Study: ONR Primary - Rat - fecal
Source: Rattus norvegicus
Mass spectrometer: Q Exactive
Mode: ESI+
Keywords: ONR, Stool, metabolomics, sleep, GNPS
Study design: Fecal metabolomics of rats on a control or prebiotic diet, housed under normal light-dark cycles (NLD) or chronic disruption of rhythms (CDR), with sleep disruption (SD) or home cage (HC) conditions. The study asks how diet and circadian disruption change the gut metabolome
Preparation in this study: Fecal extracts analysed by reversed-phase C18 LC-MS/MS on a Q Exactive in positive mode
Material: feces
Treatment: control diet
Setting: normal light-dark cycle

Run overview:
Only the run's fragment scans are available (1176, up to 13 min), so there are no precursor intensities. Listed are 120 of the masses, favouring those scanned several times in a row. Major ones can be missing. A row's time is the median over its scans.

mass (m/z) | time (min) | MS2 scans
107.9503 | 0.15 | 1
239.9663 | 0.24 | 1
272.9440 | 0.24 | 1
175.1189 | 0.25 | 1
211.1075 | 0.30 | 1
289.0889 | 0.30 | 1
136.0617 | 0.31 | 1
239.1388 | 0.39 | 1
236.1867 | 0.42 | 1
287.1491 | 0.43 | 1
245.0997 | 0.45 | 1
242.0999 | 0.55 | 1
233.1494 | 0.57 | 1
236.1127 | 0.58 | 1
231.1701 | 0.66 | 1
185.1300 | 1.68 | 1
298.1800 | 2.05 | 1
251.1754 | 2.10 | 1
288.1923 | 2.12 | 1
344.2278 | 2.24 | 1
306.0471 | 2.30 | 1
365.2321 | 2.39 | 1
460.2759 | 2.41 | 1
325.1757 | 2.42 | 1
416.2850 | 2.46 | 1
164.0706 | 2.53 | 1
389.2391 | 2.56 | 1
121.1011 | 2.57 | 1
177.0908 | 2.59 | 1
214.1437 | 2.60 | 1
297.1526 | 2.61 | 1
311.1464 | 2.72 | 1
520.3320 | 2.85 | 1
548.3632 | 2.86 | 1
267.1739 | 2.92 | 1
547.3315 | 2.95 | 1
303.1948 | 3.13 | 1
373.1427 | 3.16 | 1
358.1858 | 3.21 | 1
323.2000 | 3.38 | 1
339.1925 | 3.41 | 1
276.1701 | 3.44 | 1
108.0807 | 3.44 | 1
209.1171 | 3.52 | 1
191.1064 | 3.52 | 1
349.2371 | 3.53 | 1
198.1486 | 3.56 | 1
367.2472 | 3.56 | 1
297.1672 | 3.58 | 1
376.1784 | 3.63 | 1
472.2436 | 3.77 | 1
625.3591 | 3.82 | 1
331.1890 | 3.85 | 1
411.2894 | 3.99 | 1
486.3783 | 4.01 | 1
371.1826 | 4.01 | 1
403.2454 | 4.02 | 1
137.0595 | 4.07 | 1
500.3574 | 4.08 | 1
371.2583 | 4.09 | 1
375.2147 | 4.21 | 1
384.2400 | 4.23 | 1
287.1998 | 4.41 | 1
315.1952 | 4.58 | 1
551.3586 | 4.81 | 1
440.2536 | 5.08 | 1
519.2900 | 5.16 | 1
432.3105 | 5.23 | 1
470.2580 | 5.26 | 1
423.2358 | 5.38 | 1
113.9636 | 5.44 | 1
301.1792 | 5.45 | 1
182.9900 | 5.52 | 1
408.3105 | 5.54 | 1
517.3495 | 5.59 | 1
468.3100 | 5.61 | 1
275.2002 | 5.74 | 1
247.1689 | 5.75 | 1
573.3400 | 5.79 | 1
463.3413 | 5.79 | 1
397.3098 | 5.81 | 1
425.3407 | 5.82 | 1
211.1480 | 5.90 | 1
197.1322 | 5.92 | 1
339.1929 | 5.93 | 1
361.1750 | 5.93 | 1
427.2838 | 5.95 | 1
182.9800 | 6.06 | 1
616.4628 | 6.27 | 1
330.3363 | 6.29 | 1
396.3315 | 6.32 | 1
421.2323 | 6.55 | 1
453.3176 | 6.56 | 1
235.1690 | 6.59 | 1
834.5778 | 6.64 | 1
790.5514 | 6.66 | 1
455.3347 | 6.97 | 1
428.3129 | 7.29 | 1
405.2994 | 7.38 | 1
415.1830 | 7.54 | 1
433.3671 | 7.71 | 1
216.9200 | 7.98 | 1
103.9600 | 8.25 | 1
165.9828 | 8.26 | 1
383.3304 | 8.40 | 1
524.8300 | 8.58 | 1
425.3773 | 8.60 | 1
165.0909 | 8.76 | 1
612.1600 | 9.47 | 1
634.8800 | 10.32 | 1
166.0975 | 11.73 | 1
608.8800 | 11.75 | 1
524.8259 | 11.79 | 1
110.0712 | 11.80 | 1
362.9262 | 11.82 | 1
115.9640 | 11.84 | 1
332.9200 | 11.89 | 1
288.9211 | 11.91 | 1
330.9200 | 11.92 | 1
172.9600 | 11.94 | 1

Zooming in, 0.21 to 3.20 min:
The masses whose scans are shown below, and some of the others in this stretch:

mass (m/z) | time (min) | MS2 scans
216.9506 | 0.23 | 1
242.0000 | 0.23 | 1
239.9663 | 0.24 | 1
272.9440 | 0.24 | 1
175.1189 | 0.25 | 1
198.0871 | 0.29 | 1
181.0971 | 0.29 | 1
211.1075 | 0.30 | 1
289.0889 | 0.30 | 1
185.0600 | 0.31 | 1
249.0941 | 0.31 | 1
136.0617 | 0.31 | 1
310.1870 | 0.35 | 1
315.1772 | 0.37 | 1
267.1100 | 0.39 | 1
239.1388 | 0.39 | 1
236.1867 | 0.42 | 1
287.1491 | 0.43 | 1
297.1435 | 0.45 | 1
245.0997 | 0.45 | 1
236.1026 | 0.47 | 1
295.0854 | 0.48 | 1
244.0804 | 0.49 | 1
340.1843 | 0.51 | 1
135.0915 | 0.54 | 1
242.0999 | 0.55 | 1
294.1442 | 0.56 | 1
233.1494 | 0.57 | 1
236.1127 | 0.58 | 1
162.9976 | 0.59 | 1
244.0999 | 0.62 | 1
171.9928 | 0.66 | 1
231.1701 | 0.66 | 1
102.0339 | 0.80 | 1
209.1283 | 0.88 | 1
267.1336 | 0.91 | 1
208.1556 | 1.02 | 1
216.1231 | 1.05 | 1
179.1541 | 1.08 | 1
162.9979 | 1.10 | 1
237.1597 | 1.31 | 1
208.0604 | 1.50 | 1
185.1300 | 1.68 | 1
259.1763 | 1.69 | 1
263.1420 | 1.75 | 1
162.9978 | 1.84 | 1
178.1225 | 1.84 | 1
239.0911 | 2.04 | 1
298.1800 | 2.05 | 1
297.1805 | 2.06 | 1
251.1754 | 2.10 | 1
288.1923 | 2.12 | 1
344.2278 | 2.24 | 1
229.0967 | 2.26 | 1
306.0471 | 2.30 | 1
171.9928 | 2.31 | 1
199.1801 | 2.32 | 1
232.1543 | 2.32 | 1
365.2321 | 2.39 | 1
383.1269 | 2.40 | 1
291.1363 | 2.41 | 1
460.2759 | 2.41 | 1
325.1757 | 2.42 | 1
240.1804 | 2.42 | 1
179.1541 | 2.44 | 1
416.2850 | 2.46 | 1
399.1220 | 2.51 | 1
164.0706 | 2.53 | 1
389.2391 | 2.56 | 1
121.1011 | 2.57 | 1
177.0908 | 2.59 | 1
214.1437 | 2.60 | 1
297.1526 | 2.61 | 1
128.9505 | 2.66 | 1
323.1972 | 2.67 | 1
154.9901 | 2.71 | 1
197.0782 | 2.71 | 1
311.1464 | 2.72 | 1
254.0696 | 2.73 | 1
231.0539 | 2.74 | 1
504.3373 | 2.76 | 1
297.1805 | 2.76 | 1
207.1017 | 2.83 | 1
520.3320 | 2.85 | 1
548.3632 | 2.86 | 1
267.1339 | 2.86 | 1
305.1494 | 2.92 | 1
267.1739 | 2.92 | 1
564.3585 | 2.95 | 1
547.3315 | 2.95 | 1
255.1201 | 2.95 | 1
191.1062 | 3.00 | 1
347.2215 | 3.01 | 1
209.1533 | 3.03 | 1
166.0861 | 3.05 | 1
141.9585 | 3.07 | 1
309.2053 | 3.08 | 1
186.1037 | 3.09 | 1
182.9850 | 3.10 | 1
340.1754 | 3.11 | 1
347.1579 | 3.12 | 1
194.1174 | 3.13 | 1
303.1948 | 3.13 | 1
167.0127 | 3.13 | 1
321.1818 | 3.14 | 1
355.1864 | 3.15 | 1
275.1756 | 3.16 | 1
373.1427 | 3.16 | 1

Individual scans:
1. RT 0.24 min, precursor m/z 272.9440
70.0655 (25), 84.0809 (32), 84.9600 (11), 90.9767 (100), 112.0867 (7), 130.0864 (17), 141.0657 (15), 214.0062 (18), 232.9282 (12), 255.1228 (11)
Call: Small ions: 70.0655 C4H8N+. Commonly read as 70.0655 (proline immonium), though other structures fit.

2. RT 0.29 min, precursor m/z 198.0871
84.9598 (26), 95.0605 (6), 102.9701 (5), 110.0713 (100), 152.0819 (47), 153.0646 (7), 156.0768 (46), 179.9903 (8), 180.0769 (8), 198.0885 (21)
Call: Level 3: C8H11N3O3 | [M+H]+ | N-Acetylhistidine or isomer | CC(=O)NC(Cc1cnc[nH]1)C(=O)O. Belongs to Organic acids and derivatives > Carboxylic acids and derivatives.
Annotated peaks: m/z 95.0605 C5H7N2+ loss of C3H5NO3; m/z 110.0713 C5H8N3+ loss of C3H4O3; m/z 152.0819 C7H10N3O+ loss of CH2O2; m/z 156.0768 C6H10N3O2+ loss of C2H2O; m/z 180.0769 C8H10N3O2+ loss of H2O; m/z 198.0885 precursor

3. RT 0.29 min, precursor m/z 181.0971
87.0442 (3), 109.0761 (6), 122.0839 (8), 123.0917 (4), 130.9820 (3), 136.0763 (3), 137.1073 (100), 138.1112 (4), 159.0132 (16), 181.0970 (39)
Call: Ion formula C9H13N2O2+; adduct and structure open.
Annotated peaks: m/z 109.0761 C6H9N2+ loss of C3H4O2; m/z 123.0917 C7H11N2+ loss of C2H2O2; m/z 137.1073 C8H13N2+ loss of CO2; m/z 181.0970 precursor

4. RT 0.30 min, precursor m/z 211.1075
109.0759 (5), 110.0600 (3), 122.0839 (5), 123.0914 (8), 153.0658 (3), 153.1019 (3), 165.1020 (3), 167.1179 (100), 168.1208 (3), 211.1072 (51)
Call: Ion formula C10H15N2O3+; adduct and structure open. This scan alone may not settle the call.
Annotated peaks: m/z 109.0759 C6H9N2+ loss of C4H6O3; m/z 123.0914 C7H11N2+ loss of C3H4O3; m/z 167.1179 C9H15N2O+ loss of CO2; m/z 211.1072 precursor

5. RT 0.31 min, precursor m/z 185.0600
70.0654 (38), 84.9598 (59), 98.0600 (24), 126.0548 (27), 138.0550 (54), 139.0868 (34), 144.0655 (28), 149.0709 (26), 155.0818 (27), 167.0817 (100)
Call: Small ions: 139.0868 C7H11N2O+, 70.0654 C4H8N+. Commonly read as 70.0654 (proline immonium), though other structures fit.

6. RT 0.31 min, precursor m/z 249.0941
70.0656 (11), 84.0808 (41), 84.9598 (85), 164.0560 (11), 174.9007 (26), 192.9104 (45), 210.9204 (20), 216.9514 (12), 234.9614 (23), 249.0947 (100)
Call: Small ions: 84.0808 C5H10N+. Commonly read as 84.0808 (lysine or pipecolate immonium), though other structures fit.

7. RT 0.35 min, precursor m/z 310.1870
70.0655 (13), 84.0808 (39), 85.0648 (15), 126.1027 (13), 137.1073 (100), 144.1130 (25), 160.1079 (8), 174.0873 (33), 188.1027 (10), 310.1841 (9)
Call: Best ion formula, uncertain: C14H24N5O3+.
Annotated peaks: m/z 70.0655 C4H8N+; m/z 84.0808 C5H10N+; m/z 85.0648 C5H9O+; m/z 126.1027 C6H12N3+ loss of C8H12N2O3; m/z 137.1073 C8H13N2+ loss of C6H11N3O3; m/z 144.1130 C6H14N3O+ loss of C8H10N2O2; m/z 160.1079 C6H14N3O2+ loss of C8H10N2O; m/z 174.0873 C6H12N3O3+ loss of C8H12N2; m/z 188.1027 C7H14N3O3+ loss of C7H10N2; m/z 310.1841 precursor

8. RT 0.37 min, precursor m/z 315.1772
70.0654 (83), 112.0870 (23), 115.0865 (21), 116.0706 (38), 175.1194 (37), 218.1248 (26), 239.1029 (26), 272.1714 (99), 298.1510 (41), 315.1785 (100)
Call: Ion C12H23N6O4+, likely [M+H]+ of C12H22N6O4; structure open. Class: Polypeptides.
Annotated peaks: m/z 70.0654 C4H8N+; m/z 112.0870 C5H10N3+; m/z 115.0865 C5H11N2O+; m/z 116.0706 C5H10NO2+ loss of C7H13N5O2; m/z 175.1194 C6H15N4O2+ loss of C6H8N2O2; m/z 218.1248 C7H16N5O3+ loss of C5H7NO; m/z 272.1714 C11H22N5O3+ loss of HNCO; m/z 298.1510 C12H20N5O4+ loss of NH3; m/z 315.1785 precursor

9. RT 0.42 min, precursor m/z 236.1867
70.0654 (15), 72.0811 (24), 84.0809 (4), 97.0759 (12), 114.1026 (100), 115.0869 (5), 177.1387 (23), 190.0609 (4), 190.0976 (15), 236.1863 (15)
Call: Best ion formula, uncertain: C12H22N5+.
Annotated peaks: m/z 70.0654 C4H8N+ loss of C8H14N4; m/z 72.0811 C4H10N+ loss of C8H12N4; m/z 84.0809 C5H10N+ loss of C7H12N4; m/z 97.0759 C5H9N2+ loss of C7H13N3; m/z 114.1026 C5H12N3+ loss of C7H10N2; m/z 177.1387 C11H17N2+ loss of CH5N3; m/z 236.1863 precursor

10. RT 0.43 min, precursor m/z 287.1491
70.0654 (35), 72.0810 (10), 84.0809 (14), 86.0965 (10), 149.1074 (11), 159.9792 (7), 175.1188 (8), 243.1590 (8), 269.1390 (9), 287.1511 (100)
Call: Mass differences fit H2O to 269.1390, CO2 to 243.1590. Small ions: 149.1074 C9H13N2+, 86.0965 C5H12N+, 84.0809 C5H10N+, 72.0810 C4H10N+, 70.0654 C4H8N+. Commonly read as 86.0965 (leucine or isoleucine immonium), 84.0809 (lysine or pipecolate immonium), 70.0654 (proline immonium), though other structures fit.

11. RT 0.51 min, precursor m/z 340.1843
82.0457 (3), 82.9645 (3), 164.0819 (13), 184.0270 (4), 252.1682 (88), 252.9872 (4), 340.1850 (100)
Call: Ion formula C14H27N3NaO5+; adduct and structure open. Another ion of the same compound would help confirm this.
Annotated peaks: m/z 164.0819 C8H10N3O+; m/z 252.1682 C11H23N3NaO2+ loss of C3H4O3; m/z 340.1850 precursor

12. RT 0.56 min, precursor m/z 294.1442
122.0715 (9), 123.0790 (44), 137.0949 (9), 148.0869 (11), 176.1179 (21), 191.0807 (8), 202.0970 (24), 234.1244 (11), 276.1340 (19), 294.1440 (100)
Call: Best ion formula, uncertain: C14H20N3O4+. Another ion of the same compound would help confirm this.
Annotated peaks: m/z 122.0715 C6H8N3+ loss of C8H12O4; m/z 123.0790 C6H9N3+•; m/z 137.0949 C7H11N3+•; m/z 148.0869 C8H10N3+ loss of C6H10O4; m/z 176.1179 C10H14N3+ loss of C4H6O4; m/z 191.0807 C10H11N2O2+ loss of C4H9NO2; m/z 202.0970 C11H12N3O+ loss of C3H8O3; m/z 234.1244 C12H16N3O2+ loss of C2H4O2; m/z 276.1340 C14H18N3O3+ loss of H2O; m/z 294.1440 precursor

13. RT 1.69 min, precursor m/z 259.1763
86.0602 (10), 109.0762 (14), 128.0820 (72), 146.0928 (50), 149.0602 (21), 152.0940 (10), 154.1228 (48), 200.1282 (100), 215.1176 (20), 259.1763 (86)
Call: Ion C11H23N4O3+, likely [M+H]+ of C11H22N4O3; structure open. Class: Carboxylic acids and derivatives.
Annotated peaks: m/z 86.0602 C4H8NO+ loss of C7H15N3O2; m/z 109.0762 C6H9N2+ loss of C5H14N2O3; m/z 128.0820 C5H10N3O+ loss of C6H13NO2; m/z 146.0928 C5H12N3O2+ loss of C6H11NO; m/z 152.0940 C8H12N2O+•; m/z 154.1228 C9H16NO+ loss of C2H7N3O2; m/z 200.1282 C10H18NO3+ loss of CH5N3; m/z 259.1763 precursor

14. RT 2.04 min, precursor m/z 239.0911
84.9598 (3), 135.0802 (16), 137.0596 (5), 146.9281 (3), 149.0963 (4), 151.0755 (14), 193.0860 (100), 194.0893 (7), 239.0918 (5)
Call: Ion C12H15O5+, likely [M+H]+ of C12H14O5; structure open.
Annotated peaks: m/z 135.0802 C9H11O+ loss of C3H4O4; m/z 137.0596 C8H9O2+ loss of C4H6O3; m/z 151.0755 C9H11O2+ loss of C3H4O3; m/z 193.0860 C11H13O3+ loss of CH2O2; m/z 239.0918 precursor

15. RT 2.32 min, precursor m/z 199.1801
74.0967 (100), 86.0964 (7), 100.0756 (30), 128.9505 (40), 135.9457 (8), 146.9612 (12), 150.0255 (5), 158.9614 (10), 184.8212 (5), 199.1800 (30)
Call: Ion C11H23N2O+, likely [M+H]+ of C11H22N2O; structure open. Class: Organic carbonic acids and derivatives.
Chance of each structure for C11H22N2O [M+H]+: 0.18 3-cyclohexyl-1,1-diethylurea, CCN(CC)C(=O)NC1CCCCC1; 0.82 none of these
Annotated peaks: m/z 74.0967 C4H12N+ loss of C7H11NO; m/z 86.0964 C5H12N+ loss of C6H11NO; m/z 100.0756 C5H10NO+ loss of C6H13N; m/z 199.1800 precursor

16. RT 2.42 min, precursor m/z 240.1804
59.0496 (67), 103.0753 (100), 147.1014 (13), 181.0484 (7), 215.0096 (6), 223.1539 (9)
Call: Tetraglyme, COCCOCCOCCOCCOC; C10H22O5, [M+NH4]+. No standard was run. Class: Organooxygen compounds.
Chance of each structure for C10H22O5 [M+NH4]+: 0.98 Tetraglyme, COCCOCCOCCOCCOC; 0.02 none of these
Annotated peaks: m/z 59.0496 C3H7O+; m/z 103.0753 C5H11O2+ from *CCOCCOC; m/z 147.1014 C7H15O3+ from *CCOCCOCCOC; m/z 223.1539 C10H23O5+ loss of NH3

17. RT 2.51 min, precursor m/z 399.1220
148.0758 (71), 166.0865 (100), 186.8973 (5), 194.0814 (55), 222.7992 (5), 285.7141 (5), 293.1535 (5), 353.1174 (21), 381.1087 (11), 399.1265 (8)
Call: Mass differences fit CH2O2 to 353.1174. Formula candidates: C17H23N2O7S+, score 0.57. The first would be C17H22N2O7S as [M+H]+. If C17H23N2O7S+: assigned ions: 353.1174 C16H21N2O5S+, 194.0814 C10H12NO3+, 166.0865 C9H12NO2+, 148.0758 C9H10NO+.

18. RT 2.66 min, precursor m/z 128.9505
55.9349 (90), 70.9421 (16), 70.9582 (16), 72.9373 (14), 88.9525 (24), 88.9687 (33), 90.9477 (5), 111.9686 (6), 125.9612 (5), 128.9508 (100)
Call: Likely inorganic or metal-containing ion.

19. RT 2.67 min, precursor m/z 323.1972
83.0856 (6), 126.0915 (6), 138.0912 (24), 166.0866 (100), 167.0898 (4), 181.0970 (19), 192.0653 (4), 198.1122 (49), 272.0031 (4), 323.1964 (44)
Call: Small ions: 166.0866 C9H12NO2+, 138.0912 C8H12NO+, 126.0915 C7H12NO+, 83.0856 C6H11+. Formula candidates: C17H27N2O4+, score 0.38.

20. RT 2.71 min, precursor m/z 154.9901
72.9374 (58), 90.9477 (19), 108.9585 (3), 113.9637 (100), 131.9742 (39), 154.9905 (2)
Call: Likely inorganic or metal-containing ion.

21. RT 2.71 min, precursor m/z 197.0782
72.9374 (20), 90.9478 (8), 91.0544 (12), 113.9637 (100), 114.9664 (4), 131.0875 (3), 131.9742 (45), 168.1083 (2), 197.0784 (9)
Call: Likely inorganic or metal-containing ion.

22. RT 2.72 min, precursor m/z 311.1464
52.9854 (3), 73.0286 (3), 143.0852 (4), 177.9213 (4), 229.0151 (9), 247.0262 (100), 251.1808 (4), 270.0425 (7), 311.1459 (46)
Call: Best ion formula, uncertain: C14H24NaO6+. This scan alone may not settle the call. Some main peaks are unassigned, so the spectrum may be mixed.

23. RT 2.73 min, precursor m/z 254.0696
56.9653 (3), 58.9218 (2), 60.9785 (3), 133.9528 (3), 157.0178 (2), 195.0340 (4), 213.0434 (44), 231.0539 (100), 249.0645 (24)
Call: Likely metal adduct ion.

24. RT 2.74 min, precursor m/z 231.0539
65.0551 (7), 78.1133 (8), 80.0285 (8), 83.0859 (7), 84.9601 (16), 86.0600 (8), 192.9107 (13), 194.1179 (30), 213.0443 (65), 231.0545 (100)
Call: Likely calcium adduct ion: CaC8H15O5+. This scan alone may not settle the call.

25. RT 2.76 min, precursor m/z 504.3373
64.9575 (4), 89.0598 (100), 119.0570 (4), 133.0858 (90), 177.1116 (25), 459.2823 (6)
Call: Tentatively CCOCCOCCOCCOCCOCCOCCOCCOCCOCCOCCO (C22H46O11, [M+NH4]+). Class: Organooxygen compounds.
Chance of each structure for C22H46O11 [M+NH4]+: 0.63 CCOCCOCCOCCOCCOCCOCCOCCOCCOCCOCCO; 0.03 OCCOCCOCCOCCOCCCCOCCOCCOCCOCCOCCO; 0.34 none of these
Annotated peaks: m/z 89.0598 C4H9O2+; m/z 133.0858 C6H13O3+; m/z 177.1116 C8H17O4+

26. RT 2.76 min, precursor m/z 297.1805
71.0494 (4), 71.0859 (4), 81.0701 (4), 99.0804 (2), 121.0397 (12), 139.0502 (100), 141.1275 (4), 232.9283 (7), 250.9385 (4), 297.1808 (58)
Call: Best ion formula, uncertain: C15H25N2O4+. Another ion of the same compound would help confirm this.
Annotated peaks: m/z 71.0859 C5H11+; m/z 81.0701 C6H9+; m/z 121.0397 C6H5N2O+ loss of C9H20O3; m/z 139.0502 C6H7N2O2+ loss of C9H18O2; m/z 297.1808 precursor

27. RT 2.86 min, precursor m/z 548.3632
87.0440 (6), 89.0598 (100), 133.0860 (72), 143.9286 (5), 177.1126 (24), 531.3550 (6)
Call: Ion C24H54NO12+, likely [M+NH4]+ of C24H50O12; structure open.
Chance of each structure for C24H50O12 [M+NH4]+: 0.13 CCOCCOCCOCCOCCOCCOCCOCCOCCOCCOCCOCCO (in silico); 0.87 none of these
Annotated peaks: m/z 87.0440 C4H7O2+; m/z 89.0598 C4H9O2+; m/z 133.0860 C6H13O3+; m/z 177.1126 C8H17O4+

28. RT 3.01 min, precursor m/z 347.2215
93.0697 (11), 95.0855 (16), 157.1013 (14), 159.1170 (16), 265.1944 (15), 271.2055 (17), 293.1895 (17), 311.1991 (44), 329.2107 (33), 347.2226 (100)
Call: Ion C21H31O4+, likely [M+H]+ of C21H30O4; structure open.
Chance of each structure: 0.17 CC12CCCC=C1CCC1C2C(=O)CC2(C)C1CCC2(O)C(=O)CO as [M+H]+; 0.12 CC12CCC(O)CC1=CCC1C2CCC2(C)C1CC1OC12C(=O)CO as [M+H]+; 0.11 Tetrahydrocortisone, CC12CCC(O)CC1CCC1C2C(=O)CC2(C)C1CCC2(O)C(=O)CO as [M+H-H2O]+; 0.04 CC12CCC3C4(CCC5CC(O)CCC53CO4)C1=CCC2C(=O)CO as [M+H]+; 0.56 none of these
Annotated peaks: m/z 93.0697 C7H9+; m/z 95.0855 C7H11+; m/z 157.1013 C12H13+ loss of C9H18O4; m/z 159.1170 C12H15+ loss of C9H16O4; m/z 265.1944 C20H25+; m/z 271.2055 C19H27O+ loss of C2H4O3; m/z 293.1895 C21H25O+ loss of 3 H2O; m/z 329.2107 C21H29O3+ loss of H2O; m/z 347.2226 precursor

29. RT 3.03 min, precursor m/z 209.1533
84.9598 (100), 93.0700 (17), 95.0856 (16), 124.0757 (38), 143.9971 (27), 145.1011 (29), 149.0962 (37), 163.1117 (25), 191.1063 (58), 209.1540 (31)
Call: Best ion formula, uncertain: C13H21O2+.

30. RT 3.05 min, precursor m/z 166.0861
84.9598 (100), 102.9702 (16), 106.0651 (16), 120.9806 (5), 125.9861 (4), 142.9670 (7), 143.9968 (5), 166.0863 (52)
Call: Ion formula C9H12NO2+; adduct and structure open. Some main peaks are unassigned, so the spectrum may be mixed.

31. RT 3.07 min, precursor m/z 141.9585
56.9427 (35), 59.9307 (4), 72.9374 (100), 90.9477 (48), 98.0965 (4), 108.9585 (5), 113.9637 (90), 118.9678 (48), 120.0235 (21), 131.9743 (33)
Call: Likely inorganic or metal-containing ion.

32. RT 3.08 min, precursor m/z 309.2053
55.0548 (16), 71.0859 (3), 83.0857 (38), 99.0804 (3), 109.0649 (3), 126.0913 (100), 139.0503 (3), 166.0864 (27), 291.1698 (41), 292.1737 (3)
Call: Ion formula C18H29O4+; adduct and structure open. This scan alone may not settle the call. Some main peaks are unassigned, so the spectrum may be mixed.

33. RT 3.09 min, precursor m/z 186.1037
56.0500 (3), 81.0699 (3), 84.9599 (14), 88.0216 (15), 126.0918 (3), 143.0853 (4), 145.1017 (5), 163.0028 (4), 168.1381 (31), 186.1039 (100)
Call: Small ions: 145.1017 C11H13+, 143.0853 C11H11+, 81.0699 C6H9+, 56.0500 C3H6N+.

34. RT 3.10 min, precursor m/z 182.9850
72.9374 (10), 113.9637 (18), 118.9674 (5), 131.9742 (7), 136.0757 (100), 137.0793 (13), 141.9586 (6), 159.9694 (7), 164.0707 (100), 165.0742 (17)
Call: Likely iron adduct ion: FeC5H7N2O2+. This scan alone may not settle the call.

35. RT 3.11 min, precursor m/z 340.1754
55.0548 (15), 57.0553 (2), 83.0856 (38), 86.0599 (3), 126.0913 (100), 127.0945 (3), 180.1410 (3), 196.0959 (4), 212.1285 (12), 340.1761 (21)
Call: Best ion formula, uncertain: C17H26NO6+.
Annotated peaks: m/z 55.0548 C4H7+; m/z 83.0856 C6H11+; m/z 126.0913 C7H12NO+; m/z 212.1285 C11H18NO3+ loss of C6H8O3; m/z 340.1761 precursor

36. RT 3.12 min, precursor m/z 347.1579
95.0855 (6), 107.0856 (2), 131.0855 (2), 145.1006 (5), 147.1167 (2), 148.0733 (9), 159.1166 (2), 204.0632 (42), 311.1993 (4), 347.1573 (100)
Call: Best ion formula, uncertain: C16H24N2NaO5+. This scan alone may not settle the call.
Annotated peaks: m/z 95.0855 C7H11+; m/z 107.0856 C8H11+; m/z 131.0855 C10H11+; m/z 145.1006 C11H13+; m/z 147.1167 C11H15+; m/z 148.0733 C7H11NNaO+ loss of C9H13NO4; m/z 159.1166 C12H15+ loss of C4H9N2NaO5; m/z 204.0632 C9H11NNaO3+ loss of C7H13NO2; m/z 347.1573 precursor

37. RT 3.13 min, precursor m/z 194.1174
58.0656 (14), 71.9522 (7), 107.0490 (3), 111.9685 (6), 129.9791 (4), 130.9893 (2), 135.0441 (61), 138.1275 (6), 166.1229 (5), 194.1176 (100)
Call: Tentatively (4-carboxyphenyl)methyl-trimethylazanium, C[N+](C)(C)Cc1ccc(C(=O)O)cc1 or a related isomer (C11H16NO2, [M]+).
Chance of each structure for C11H16NO2 [M]+: 0.46 (4-carboxyphenyl)methyl-trimethylazanium, C[N+](C)(C)Cc1ccc(C(=O)O)cc1; 0.06 (3-carboxyphenyl)methyl-trimethylazanium, C[N+](C)(C)Cc1cccc(C(=O)O)c1; 0.48 none of these
Annotated peaks: m/z 58.0656 C3H8N+ loss of C8H8O2; m/z 107.0490 C7H7O+ loss of C4H9NO; m/z 135.0441 C8H7O2+ loss of C3H9N; m/z 138.1275 C9H16N+ loss of C2O2; m/z 166.1229 C10H16NO+ loss of CO; m/z 194.1176 precursor

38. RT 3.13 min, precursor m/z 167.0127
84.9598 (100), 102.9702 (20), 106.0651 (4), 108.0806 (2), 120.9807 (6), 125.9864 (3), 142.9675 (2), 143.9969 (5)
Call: Likely inorganic or metal-containing ion.

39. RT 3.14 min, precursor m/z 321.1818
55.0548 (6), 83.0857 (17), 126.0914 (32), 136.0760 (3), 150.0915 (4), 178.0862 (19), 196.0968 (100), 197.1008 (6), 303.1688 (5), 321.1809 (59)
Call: Best ion formula, uncertain: C17H25N2O4+.
Annotated peaks: m/z 55.0548 C4H7+; m/z 83.0857 C6H11+; m/z 126.0914 C7H12NO+ loss of C10H13NO3; m/z 150.0915 C9H12NO+ loss of C8H13NO3; m/z 178.0862 C10H12NO2+ loss of C7H13NO2; m/z 196.0968 C10H14NO3+ loss of C7H11NO; m/z 321.1809 precursor

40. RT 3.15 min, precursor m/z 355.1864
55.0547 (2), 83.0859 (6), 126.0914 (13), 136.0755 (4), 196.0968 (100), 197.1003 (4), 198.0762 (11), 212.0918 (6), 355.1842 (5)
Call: Best ion formula, uncertain: C17H27N2O6+. Another ion of the same compound would help confirm this.
Annotated peaks: m/z 83.0859 C6H11+; m/z 126.0914 C7H12NO+; m/z 196.0968 C10H14NO3+ loss of C7H13NO3; m/z 198.0762 C9H12NO4+ loss of C8H15NO2; m/z 212.0918 C10H14NO4+ loss of C7H13NO2; m/z 355.1842 precursor

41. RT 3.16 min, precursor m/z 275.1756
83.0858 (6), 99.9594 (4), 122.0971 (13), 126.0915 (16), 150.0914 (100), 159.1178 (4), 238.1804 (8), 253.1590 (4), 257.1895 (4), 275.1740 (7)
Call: Ion formula C16H23N2O2+; adduct and structure open.
Annotated peaks: m/z 83.0858 C6H11+ loss of C10H12N2O2; m/z 122.0971 C8H12N+ loss of C8H11NO2; m/z 126.0915 C7H12NO+ loss of C9H11NO; m/z 150.0914 C9H12NO+ loss of C7H11NO; m/z 275.1740 precursor

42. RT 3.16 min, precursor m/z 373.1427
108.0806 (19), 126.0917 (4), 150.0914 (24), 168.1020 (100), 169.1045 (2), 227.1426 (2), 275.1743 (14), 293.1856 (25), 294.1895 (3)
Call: Mass differences fit SO3 to 293.1856. Formula candidates: C16H25N2O6S+, score 0.62. The first would be C16H24N2O6S as [M+H]+. If C16H25N2O6S+: peaks explained: 293.1856 C16H25N2O3+, 275.1743 C16H23N2O2+, 168.1020 C9H14NO2+, 150.0914 C9H12NO+, 108.0806 C7H10N+.

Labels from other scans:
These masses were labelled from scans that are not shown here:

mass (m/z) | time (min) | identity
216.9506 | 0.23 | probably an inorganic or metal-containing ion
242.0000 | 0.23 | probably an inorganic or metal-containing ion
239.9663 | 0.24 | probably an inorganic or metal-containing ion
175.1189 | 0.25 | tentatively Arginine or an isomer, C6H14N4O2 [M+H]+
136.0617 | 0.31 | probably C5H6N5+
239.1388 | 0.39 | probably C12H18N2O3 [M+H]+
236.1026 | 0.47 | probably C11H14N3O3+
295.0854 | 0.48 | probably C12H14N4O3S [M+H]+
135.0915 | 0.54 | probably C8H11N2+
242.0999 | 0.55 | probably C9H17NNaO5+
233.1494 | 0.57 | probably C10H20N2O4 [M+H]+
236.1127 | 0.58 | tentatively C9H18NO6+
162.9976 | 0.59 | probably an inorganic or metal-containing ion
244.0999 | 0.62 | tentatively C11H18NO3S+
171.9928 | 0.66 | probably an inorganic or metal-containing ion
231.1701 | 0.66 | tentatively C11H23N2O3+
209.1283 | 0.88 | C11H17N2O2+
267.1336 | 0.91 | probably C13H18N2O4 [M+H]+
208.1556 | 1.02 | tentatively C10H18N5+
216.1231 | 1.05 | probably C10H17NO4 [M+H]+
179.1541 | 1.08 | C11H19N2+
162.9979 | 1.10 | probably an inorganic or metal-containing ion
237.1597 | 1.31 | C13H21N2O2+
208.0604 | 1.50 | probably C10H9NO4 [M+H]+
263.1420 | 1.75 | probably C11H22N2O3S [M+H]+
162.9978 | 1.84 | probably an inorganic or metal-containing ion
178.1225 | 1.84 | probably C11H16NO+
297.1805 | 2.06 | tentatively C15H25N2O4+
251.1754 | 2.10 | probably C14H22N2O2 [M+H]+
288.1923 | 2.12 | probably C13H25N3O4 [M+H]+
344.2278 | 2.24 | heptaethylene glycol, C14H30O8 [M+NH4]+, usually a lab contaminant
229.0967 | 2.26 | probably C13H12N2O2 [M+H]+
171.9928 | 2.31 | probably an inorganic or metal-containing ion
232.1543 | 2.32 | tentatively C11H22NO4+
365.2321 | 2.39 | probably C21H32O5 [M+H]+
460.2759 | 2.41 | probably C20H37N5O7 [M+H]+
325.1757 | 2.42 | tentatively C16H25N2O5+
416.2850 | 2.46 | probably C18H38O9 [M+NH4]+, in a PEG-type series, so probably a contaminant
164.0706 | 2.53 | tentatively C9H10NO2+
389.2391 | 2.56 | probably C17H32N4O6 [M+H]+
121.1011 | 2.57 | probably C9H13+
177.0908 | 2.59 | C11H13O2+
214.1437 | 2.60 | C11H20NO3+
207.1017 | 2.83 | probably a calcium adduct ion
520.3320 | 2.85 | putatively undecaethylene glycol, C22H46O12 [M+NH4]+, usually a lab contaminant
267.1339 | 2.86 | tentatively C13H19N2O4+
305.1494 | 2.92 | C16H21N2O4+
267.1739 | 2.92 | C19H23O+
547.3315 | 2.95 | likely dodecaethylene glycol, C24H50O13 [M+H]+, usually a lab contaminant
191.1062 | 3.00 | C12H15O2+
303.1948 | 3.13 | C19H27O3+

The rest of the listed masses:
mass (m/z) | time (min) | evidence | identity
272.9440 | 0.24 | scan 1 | unknown
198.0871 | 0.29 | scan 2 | tentatively N-Acetylhistidine or an isomer, C8H11N3O3 [M+H]+
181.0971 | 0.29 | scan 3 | C9H13N2O2+
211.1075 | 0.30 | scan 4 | probably C10H15N2O3+
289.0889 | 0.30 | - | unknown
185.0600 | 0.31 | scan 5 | unknown
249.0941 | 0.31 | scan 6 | unknown
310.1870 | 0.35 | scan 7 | tentatively C14H24N5O3+
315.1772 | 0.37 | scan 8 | probably C12H22N6O4 [M+H]+
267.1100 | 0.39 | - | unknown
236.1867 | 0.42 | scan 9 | tentatively C12H22N5+
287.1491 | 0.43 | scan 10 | unknown
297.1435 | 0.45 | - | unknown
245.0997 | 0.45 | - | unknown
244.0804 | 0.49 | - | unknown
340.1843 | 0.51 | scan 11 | probably C14H27N3NaO5+
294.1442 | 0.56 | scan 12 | tentatively C14H20N3O4+
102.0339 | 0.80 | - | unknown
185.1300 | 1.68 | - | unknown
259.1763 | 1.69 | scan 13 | probably C11H22N4O3 [M+H]+
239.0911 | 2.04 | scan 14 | probably C12H14O5 [M+H]+
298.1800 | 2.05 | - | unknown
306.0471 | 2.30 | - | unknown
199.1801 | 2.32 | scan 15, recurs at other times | probably C11H22N2O [M+H]+ (perhaps background, or a peak's tail)
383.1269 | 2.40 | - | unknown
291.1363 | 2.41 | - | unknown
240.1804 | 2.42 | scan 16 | Tetraglyme, C10H22O5 [M+NH4]+, usually a lab contaminant
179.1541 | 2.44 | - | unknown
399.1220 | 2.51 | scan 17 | unknown
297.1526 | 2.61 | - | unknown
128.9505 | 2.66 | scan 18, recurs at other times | probably an inorganic or metal-containing ion (perhaps background, or a peak's tail)
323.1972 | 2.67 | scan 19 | unknown
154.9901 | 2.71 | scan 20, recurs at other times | probably an inorganic or metal-containing ion (perhaps background, or a peak's tail)
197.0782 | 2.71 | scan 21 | probably an inorganic or metal-containing ion
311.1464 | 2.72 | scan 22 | tentatively C14H24NaO6+ (the spectrum may be mixed)
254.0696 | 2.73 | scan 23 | probably a metal adduct ion
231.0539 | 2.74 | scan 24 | probably a calcium adduct ion
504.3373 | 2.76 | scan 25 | tentatively CCOCCOCCOCCOCCOCCOCCOCCOCCOCCOCCO, C22H46O11 [M+NH4]+, usually a lab contaminant
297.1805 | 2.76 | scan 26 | tentatively C15H25N2O4+
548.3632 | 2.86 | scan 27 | probably C24H50O12 [M+NH4]+, in a PEG-type series, so probably a contaminant
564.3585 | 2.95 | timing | probably [M+NH4]+ of the molecule that gives 547.3315 (likely dodecaethylene glycol), usually a lab contaminant
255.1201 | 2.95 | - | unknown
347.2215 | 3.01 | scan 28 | probably C21H30O4 [M+H]+
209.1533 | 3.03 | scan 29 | tentatively C13H21O2+
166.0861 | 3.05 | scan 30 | probably C9H12NO2+ (the spectrum may be mixed)
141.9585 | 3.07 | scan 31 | probably an inorganic or metal-containing ion
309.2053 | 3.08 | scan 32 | probably C18H29O4+ (the spectrum may be mixed)
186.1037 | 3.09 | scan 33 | unknown
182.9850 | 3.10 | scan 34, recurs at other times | probably an iron adduct ion (perhaps background, or a peak's tail)
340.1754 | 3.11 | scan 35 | tentatively C17H26NO6+
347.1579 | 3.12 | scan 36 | tentatively C16H24N2NaO5+
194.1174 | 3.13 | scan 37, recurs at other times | tentatively (4-carboxyphenyl)methyl-trimethylazanium or an isomer, C11H16NO2 [M]+, usually a lab contaminant (perhaps background, or a peak's tail)
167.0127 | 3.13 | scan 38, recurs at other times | probably an inorganic or metal-containing ion (perhaps background, or a peak's tail)
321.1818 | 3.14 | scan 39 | tentatively C17H25N2O4+
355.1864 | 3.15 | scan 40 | tentatively C17H27N2O6+
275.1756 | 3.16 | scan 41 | C16H23N2O2+
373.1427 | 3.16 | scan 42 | unknown

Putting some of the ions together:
- At 2.95 min, 2 masses probably come from one molecule, likely dodecaethylene glycol (C24H50O13), usually a lab contaminant: 547.3315 [M+H]+ and 564.3585 [M+NH4]+.